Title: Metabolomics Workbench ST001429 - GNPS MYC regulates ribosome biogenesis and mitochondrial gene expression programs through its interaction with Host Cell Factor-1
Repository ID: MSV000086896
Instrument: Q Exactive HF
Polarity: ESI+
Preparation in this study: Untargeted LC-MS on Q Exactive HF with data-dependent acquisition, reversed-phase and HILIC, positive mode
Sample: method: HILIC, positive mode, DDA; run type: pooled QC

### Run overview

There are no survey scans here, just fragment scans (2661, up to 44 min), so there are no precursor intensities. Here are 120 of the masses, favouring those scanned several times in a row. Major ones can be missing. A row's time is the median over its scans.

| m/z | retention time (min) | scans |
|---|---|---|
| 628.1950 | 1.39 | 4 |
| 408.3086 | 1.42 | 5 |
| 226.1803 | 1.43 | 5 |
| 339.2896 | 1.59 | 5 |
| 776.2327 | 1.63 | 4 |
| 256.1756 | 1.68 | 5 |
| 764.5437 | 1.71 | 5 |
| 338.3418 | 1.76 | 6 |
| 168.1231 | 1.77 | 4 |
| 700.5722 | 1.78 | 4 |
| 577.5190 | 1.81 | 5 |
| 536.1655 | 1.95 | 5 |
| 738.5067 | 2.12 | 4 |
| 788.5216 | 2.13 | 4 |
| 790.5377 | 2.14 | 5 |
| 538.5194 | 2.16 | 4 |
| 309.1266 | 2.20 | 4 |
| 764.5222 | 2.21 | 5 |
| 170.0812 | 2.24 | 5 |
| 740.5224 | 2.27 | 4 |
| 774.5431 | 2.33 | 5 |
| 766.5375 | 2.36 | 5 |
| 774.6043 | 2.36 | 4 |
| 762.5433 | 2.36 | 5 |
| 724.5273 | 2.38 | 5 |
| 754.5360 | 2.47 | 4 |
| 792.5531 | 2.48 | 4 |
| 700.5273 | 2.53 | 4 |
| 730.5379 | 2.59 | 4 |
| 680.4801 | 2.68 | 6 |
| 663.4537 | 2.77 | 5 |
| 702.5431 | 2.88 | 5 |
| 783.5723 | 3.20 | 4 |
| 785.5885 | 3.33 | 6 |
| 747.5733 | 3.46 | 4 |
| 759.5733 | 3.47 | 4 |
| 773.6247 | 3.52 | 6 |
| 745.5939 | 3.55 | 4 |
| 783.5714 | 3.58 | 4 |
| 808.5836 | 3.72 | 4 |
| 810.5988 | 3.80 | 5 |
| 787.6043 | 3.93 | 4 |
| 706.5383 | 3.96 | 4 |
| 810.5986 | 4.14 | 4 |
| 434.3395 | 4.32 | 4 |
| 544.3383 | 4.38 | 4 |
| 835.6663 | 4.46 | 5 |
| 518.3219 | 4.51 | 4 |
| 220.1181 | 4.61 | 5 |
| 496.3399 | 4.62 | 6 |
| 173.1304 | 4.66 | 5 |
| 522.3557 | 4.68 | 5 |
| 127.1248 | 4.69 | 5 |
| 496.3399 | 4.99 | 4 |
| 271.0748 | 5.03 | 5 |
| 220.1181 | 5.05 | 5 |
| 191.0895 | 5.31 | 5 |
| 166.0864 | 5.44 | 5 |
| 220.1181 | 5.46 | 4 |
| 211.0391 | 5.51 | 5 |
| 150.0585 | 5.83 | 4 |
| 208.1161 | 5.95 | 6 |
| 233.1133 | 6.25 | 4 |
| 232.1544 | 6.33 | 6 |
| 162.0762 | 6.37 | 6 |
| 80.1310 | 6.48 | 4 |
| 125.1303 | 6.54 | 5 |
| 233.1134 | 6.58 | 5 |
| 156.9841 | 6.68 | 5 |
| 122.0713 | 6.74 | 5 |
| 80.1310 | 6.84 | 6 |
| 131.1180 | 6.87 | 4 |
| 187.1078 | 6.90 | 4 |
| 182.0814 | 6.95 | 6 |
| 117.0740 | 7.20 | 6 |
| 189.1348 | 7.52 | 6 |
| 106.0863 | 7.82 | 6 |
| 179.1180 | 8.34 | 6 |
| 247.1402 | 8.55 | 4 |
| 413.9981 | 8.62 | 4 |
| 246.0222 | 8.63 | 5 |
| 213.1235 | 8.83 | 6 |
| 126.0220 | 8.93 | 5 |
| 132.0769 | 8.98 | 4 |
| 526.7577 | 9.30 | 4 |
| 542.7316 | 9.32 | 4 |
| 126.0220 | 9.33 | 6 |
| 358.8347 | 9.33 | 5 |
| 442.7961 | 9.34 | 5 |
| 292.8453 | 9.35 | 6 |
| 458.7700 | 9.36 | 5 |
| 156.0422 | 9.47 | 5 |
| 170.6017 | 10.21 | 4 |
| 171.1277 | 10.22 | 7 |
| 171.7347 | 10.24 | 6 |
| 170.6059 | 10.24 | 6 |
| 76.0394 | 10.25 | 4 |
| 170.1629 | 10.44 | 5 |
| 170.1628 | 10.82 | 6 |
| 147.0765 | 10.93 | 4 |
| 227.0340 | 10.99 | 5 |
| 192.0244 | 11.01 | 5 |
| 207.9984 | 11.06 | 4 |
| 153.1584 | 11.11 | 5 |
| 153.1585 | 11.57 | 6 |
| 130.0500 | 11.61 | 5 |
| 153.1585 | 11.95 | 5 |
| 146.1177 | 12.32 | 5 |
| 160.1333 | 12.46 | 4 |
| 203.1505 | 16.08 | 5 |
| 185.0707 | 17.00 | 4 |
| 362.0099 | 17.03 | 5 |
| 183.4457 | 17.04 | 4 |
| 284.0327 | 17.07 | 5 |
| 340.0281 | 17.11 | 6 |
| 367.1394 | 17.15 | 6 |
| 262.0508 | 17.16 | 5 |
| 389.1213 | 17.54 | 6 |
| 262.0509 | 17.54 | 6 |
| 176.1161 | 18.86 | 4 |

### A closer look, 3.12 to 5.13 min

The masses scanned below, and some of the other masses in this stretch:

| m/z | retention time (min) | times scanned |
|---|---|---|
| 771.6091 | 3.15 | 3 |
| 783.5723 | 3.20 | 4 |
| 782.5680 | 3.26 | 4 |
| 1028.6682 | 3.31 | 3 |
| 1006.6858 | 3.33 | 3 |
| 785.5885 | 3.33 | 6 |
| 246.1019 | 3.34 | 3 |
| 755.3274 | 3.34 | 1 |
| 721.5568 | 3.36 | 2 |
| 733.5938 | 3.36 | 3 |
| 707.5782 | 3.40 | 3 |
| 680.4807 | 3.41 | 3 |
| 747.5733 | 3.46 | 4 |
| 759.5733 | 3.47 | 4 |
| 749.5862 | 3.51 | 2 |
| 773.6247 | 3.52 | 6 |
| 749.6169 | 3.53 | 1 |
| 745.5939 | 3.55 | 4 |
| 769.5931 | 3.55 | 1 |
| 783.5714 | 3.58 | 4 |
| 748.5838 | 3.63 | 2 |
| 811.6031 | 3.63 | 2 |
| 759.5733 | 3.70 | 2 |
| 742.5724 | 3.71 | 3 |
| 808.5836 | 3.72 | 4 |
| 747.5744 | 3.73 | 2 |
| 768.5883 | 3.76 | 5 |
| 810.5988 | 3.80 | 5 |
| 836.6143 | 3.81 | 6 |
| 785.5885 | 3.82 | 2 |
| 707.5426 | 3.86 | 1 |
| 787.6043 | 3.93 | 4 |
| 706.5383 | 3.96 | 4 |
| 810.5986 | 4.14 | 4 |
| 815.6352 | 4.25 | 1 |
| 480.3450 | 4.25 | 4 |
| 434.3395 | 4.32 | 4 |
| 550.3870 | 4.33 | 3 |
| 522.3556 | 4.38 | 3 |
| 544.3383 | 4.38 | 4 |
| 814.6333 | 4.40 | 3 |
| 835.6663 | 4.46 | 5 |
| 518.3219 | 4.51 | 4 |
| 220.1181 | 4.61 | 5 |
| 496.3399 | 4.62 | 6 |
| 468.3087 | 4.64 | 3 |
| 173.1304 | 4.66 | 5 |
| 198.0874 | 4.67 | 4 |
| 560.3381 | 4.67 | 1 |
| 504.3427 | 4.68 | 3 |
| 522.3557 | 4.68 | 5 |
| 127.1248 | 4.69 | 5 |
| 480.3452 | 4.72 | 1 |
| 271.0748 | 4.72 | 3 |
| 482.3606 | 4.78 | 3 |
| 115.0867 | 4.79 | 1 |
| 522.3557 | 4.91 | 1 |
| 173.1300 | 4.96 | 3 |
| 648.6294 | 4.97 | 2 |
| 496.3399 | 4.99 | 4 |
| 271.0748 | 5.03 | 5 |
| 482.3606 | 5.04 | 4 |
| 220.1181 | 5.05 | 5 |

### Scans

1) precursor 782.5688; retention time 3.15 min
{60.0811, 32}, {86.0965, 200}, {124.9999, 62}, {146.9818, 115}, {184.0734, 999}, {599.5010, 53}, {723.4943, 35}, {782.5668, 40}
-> The ion is C42H82NNaO8P+. Estimated probability 0.95. Likely class: Glycerophospholipids.
Assigned peaks:
782.5668: C42H82NNaO8P+ (precursor)
599.5010: C37H68NaO4+
146.9818: C2H5NaO4P+
86.0965: C5H12N+

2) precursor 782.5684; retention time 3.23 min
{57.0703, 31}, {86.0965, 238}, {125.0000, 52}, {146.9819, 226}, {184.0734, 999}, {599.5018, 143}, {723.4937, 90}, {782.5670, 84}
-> The ion is C42H82NNaO8P+. Estimated probability 0.95. Likely class: Glycerophospholipids.
Assigned peaks:
782.5670: C42H82NNaO8P+ (precursor)
723.4937: C39H73NaO8P+ (C3H9N lost)
599.5018: C37H68NaO4+
146.9819: C2H5NaO4P+
86.0965: C5H12N+

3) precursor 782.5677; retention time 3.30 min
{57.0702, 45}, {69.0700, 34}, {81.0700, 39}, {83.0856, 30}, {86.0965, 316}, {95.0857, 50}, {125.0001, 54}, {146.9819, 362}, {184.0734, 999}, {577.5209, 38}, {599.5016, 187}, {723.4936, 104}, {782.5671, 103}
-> The ion is C42H82NNaO8P+. Estimated probability 0.95. Likely class: Glycerophospholipids.
Assigned peaks:
782.5671: C42H82NNaO8P+ (precursor)
723.4936: C39H73NaO8P+ (C3H9N lost)
599.5016: C37H68NaO4+
146.9819: C2H5NaO4P+
95.0857: C7H11+
86.0965: C5H12N+
57.0702: C4H9+

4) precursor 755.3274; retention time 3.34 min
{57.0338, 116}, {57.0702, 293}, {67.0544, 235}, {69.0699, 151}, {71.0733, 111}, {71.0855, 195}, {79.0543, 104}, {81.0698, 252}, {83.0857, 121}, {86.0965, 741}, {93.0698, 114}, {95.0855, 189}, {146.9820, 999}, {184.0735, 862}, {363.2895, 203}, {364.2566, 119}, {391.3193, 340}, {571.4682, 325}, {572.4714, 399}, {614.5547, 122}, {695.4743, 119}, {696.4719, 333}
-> Low-mass fragments fit 95.0855 C7H11+, 93.0698 C7H9+, 86.0965 C5H12N+, 83.0857 C6H11+, 81.0698 C6H9+, 79.0543 C6H7+, 71.0855 C5H11+, 69.0699 C5H9+, 67.0544 C5H7+, 57.0702 C4H9+, 57.0338 C3H5O+. Formula: undetermined. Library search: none.

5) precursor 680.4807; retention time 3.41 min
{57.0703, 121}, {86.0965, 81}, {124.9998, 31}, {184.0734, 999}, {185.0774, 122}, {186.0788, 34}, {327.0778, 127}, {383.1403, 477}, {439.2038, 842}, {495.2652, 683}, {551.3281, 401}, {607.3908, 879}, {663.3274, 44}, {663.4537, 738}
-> The ion is C42H67NO4P+. Estimated probability 0.92. Likely class: Organic phosphoric acids and derivatives. This scan alone may not settle the call.
Assigned peaks:
663.4537: C42H64O4P+ (NH3 lost)
607.3908: C38H56O4P+ (C4H11N lost)
551.3281: C34H48O4P+
495.2652: C30H40O4P+
439.2038: C26H32O4P+
383.1403: C22H24O4P+
327.0778: C18H16O4P+
184.0734: C5H15NO4P+
57.0703: C4H9+

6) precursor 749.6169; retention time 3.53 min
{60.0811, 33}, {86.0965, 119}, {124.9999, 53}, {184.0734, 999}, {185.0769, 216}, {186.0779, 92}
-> Ranked ion formulas (unconfirmed): C41H86N2O7P+, score 0.53. Top candidate: [M+H]+ of C41H85N2O7P. Assuming C41H86N2O7P+: peaks explained: 184.0734 C5H15NO4P+, 124.9999 C2H6O4P+, 86.0965 C5H12N+. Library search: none.

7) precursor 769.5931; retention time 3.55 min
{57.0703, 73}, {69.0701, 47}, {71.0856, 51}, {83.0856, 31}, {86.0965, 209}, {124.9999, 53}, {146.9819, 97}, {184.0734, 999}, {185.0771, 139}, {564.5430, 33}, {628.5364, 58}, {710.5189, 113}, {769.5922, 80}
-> Probably PC O-36:4, C44H82NO7P, as [M+H]+. What was isolated is the M+1 isotope of that ion. Estimated probability 0.70.

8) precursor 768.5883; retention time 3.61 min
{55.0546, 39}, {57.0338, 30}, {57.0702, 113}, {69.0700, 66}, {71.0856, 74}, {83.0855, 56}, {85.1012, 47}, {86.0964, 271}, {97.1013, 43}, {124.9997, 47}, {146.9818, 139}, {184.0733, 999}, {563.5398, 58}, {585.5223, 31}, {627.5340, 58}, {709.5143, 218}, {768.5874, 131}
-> Tentative composition C44H83NO7P+. Estimated probability 0.85. Likely class: Glycerophospholipids.
Assigned peaks:
768.5874: C44H83NO7P+ (precursor)
627.5340: C41H71O4+
563.5398: C37H71O3+
184.0733: C5H15NO4P+
124.9997: C2H6O4P+
97.1013: C7H13+
86.0964: C5H12N+
85.1012: C6H13+
83.0855: C6H11+
71.0856: C5H11+
69.0700: C5H9+
57.0702: C4H9+

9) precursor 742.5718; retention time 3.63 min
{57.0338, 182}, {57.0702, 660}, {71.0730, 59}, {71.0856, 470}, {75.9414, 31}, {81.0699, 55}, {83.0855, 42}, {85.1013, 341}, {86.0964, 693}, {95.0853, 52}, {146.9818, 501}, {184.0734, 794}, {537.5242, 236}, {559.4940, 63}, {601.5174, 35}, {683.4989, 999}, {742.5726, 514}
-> Tentative composition C40H82NNaO7P+. Estimated probability 0.53.
Assigned peaks:
742.5726: C40H82NNaO7P+ (precursor)
683.4989: C37H73NaO7P+ (C3H9N lost)
537.5242: C35H69O3+
146.9818: C2H5NaO4P+
95.0853: C7H11+
86.0964: C5H12N+
85.1013: C6H13+
83.0855: C6H11+
81.0699: C6H9+
71.0856: C5H11+
57.0702: C4H9+
57.0338: C3H5O+

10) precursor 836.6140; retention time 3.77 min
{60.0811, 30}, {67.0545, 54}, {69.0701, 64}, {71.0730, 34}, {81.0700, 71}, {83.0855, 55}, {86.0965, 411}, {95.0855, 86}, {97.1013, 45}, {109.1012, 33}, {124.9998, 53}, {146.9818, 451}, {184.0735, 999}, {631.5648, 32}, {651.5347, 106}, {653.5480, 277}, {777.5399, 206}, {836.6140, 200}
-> Precursor loses C3H9N to 777.5399. Low-mass fragments fit 95.0855 C7H11+, 86.0965 C5H12N+, 83.0855 C6H11+, 81.0700 C6H9+, 69.0701 C5H9+, 67.0545 C5H7+. Formula: undetermined. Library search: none. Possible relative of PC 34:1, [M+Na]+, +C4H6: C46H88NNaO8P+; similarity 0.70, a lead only.

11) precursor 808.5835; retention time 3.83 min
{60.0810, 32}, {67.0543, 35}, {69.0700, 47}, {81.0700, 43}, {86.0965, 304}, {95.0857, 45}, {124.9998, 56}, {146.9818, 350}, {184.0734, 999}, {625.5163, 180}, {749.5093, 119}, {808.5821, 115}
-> Tentative composition C44H84NNaO8P+. Estimated probability 0.52.
Assigned peaks:
808.5821: C44H84NNaO8P+ (precursor)
749.5093: C41H75NaO8P+ (C3H9N lost)
146.9818: C2H5NaO4P+
95.0857: C7H11+
86.0965: C5H12N+
81.0700: C6H9+
69.0700: C5H9+

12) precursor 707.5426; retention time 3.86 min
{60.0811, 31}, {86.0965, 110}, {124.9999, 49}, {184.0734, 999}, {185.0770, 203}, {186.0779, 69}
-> Lipid PC 30:0 (C38H76NO8P, [M+H]+); chains and positions are not fixed. What was isolated is the M+1 isotope of that ion. Estimated probability 0.91.

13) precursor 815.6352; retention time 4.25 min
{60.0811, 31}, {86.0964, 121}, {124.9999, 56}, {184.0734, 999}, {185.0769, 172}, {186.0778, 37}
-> Probably PC 38:2, C46H88NO8P, as [M+H]+. What was isolated is the M+1 isotope of that ion. Estimated probability 0.89.

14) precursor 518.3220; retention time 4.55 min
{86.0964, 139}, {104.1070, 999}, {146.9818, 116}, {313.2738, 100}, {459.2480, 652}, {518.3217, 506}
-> [M+Na]+ of LPC 16:0, C24H50NO7P; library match, given at the level the spectrum supports. The spectrum gives chain length, not branching or attachment site. Belongs to lysophosphatidylcholine.
Assigned peaks:
518.3217: C24H50NNaO7P+ (precursor)
459.2480: C21H41NaO7P+ (C3H9N lost)
313.2738: C19H37O3+
146.9818: C2H5NaO4P+
104.1070: C5H14NO+
86.0964: C5H12N+

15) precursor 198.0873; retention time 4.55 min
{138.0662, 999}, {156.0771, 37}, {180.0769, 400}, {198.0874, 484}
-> Likely formula C8H11N3O3 ([M+H]+, ion C8H12N3O3+). Estimated probability 0.98.
Ranked candidates for C8H11N3O3 [M+H]+:
3-(2-acetamido-1H-imidazol-5-yl)propanoic acid, CC(=O)Nc1ncc(CCC(=O)O)[nH]1 49%
not listed 51%
Assigned peaks:
198.0874: C8H12N3O3+ (precursor)
180.0769: C8H10N3O2+ (H2O lost)
138.0662: C6H8N3O+ (C2H4O2 lost)

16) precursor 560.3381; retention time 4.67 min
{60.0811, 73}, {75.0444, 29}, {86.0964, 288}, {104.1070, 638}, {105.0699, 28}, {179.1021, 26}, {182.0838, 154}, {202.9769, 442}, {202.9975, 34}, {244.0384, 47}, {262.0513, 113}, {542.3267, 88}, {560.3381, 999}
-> Precursor loses H2O to 542.3267. Low-mass fragments fit 104.1070 C5H14NO+, 86.0964 C5H12N+, 60.0811 C3H10N+. Possible markers: 104.1070 (choline), 86.0964 (leucine or isoleucine immonium). Formula: undetermined. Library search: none.

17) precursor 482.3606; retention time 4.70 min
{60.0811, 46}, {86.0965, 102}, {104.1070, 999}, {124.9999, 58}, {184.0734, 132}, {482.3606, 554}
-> LPC O-16:0, C24H52NO6P, [M+H]+ (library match). Class: ether lysophosphatidylcholine.
Assigned peaks:
482.3606: C24H53NO6P+ (precursor)
184.0734: C5H15NO4P+
124.9999: C2H6O4P+
104.1070: C5H14NO+
86.0965: C5H12N+
60.0811: C3H10N+

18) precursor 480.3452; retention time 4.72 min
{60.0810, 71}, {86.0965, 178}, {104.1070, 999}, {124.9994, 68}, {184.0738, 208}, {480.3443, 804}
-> The ion is C24H51NO6P+. Estimated probability 1.00. Likely class: Glycerophospholipids.
Assigned peaks:
480.3443: C24H51NO6P+ (precursor)
184.0738: C5H15NO4P+
124.9994: C2H6O4P+
104.1070: C5H14NO+
86.0965: C5H12N+
60.0810: C3H10N+

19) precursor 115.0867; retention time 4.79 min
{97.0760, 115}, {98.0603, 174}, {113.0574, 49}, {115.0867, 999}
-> Likely formula C5H10N2O ([M+H]+, ion C5H11N2O+). Estimated probability 0.93.
Assigned peaks:
115.0867: C5H11N2O+ (precursor)
98.0603: C5H8NO+ (NH3 lost)
97.0760: C5H9N2+ (H2O lost)

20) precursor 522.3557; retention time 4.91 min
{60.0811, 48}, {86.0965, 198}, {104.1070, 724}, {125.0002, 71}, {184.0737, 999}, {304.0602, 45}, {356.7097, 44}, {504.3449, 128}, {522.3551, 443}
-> lysophosphatidylcholine; LPC 18:1; C26H52NO7P; [M+H]+.
Assigned peaks:
522.3551: C26H53NO7P+ (precursor)
504.3449: C26H51NO6P+ (H2O lost)
184.0737: C5H15NO4P+
125.0002: C2H6O4P+
104.1070: C5H14NO+
86.0965: C5H12N+
60.0811: C3H10N+

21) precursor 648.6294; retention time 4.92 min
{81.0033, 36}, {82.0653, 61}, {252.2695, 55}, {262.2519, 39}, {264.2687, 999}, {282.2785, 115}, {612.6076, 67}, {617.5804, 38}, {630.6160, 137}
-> Cer 18:1;O2/24:1, C42H81NO3, [M+H]+; ceramide by its class-specific fragments. Double-bond positions are not determined.
Assigned peaks:
612.6076: C42H78NO+ (2 H2O lost)
282.2785: C18H36NO+
264.2687: C18H34N+
252.2695: C17H34N+
82.0653: C5H8N+

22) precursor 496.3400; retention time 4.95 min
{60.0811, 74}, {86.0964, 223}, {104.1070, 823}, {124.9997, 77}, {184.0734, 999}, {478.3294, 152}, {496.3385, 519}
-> lysophosphatidylcholine; LPC 16:0; C24H50NO7P; [M+H]+. The spectrum gives chain length, not branching or attachment site.
Assigned peaks:
496.3385: C24H51NO7P+ (precursor)
478.3294: C24H49NO6P+ (H2O lost)
184.0734: C5H15NO4P+
124.9997: C2H6O4P+
104.1070: C5H14NO+
86.0964: C5H12N+
60.0811: C3H10N+

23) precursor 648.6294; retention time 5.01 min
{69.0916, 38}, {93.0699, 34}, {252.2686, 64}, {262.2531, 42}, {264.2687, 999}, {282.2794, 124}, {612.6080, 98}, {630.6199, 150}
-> Fragments are those of a ceramide. Mass fits Cer 18:1;O2/24:1, C42H81NO3, as [M+H]+.
Assigned peaks:
630.6199: C42H80NO2+ (H2O lost)
612.6080: C42H78NO+ (2 H2O lost)
282.2794: C18H36NO+
264.2687: C18H34N+
262.2531: C18H32N+
252.2686: C17H34N+

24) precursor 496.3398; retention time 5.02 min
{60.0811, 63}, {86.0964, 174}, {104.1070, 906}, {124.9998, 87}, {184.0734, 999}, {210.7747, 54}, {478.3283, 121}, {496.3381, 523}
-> Fragments are those of a lysophosphatidylcholine. Mass fits LPC 16:0, C24H50NO7P, as [M+H]+. Branching and the place of the chain on the backbone are not determined.
Assigned peaks:
496.3381: C24H51NO7P+ (precursor)
478.3283: C24H49NO6P+ (H2O lost)
184.0734: C5H15NO4P+
124.9998: C2H6O4P+
104.1070: C5H14NO+
86.0964: C5H12N+
60.0811: C3H10N+

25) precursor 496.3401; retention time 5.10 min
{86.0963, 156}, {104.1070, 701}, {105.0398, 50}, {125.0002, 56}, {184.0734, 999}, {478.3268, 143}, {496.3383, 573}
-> lysophosphatidylcholine; LPC 16:0; C24H50NO7P; [M+H]+.
Assigned peaks:
496.3383: C24H51NO7P+ (precursor)
184.0734: C5H15NO4P+
125.0002: C2H6O4P+
104.1070: C5H14NO+
86.0963: C5H12N+

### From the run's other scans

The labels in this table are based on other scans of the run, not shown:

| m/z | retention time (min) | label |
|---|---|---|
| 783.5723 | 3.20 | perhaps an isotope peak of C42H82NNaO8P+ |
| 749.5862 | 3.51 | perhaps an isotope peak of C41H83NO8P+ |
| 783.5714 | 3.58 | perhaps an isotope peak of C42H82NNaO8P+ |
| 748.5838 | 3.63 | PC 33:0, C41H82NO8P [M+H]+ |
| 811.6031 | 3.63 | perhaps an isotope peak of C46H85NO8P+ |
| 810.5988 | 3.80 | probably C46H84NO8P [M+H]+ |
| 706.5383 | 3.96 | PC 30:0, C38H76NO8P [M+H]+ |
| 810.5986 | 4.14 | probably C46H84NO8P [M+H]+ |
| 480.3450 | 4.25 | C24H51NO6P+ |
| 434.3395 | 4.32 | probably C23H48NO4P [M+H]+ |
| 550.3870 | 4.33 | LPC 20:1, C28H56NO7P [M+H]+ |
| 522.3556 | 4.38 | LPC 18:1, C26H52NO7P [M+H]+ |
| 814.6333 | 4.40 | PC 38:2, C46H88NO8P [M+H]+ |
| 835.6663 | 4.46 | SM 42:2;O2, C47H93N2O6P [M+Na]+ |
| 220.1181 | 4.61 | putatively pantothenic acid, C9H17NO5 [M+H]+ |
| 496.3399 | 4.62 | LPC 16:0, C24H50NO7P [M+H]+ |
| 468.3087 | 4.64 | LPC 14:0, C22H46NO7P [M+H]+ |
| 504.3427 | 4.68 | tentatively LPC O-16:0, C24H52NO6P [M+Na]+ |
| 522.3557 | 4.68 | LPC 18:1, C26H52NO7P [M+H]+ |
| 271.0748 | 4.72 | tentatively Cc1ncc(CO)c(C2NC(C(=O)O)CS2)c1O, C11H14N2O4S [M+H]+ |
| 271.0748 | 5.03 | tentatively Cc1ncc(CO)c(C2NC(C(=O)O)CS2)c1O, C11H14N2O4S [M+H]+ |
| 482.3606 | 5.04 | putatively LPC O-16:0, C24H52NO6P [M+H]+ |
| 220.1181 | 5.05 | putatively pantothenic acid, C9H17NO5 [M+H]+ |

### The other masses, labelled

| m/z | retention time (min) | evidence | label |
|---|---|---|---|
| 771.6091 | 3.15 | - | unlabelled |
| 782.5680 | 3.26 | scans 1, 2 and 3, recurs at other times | C42H82NNaO8P+ (perhaps background, or a peak's tail) |
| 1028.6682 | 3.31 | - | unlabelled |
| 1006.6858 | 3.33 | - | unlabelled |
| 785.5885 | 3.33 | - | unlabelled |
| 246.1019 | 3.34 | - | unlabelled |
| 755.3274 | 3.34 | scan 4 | unlabelled |
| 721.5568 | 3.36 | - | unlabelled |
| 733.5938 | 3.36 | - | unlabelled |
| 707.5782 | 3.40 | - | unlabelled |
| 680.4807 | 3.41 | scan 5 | probably C42H67NO4P+ |
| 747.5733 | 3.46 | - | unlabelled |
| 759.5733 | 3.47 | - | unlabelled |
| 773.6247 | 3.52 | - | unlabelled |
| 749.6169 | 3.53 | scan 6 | unlabelled |
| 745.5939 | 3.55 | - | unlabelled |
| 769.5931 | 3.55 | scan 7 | perhaps an isotope peak of C44H83NO7P+ |
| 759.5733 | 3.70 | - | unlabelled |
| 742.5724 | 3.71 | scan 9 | tentatively C40H82NNaO7P+ |
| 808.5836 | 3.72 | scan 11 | tentatively C44H84NNaO8P+ |
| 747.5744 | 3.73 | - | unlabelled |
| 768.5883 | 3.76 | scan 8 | tentatively C44H83NO7P+ |
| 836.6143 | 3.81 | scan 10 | unlabelled |
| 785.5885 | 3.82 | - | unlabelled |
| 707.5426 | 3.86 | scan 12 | perhaps an isotope peak of C38H77NO8P+ |
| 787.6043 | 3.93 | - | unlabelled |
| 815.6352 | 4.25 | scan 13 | perhaps an isotope peak of C46H89NO8P+ |
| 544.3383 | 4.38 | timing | probably [M+Na]+ of the molecule that gives 522.3556 (LPC 18:1) |
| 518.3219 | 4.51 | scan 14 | putatively LPC 16:0, C24H50NO7P [M+Na]+ |
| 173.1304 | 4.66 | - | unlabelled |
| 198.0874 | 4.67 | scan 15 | probably C8H11N3O3 [M+H]+ |
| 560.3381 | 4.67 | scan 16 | unlabelled |
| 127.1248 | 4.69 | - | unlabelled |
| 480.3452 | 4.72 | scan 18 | C24H51NO6P+ |
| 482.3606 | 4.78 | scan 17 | putatively LPC O-16:0, C24H52NO6P [M+H]+ |
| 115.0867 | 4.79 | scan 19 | probably C5H10N2O [M+H]+ |
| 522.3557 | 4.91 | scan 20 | LPC 18:1, C26H52NO7P [M+H]+ |
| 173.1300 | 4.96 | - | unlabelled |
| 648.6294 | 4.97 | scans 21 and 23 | Cer 18:1;O2/24:1, C42H81NO3 [M+H]+ |
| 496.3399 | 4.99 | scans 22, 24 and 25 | LPC 16:0, C24H50NO7P [M+H]+ |

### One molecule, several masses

- At 4.38 min, 2 masses probably come from one molecule, LPC 18:1 (C26H52NO7P): 522.3556 [M+H]+ and 544.3383 [M+Na]+.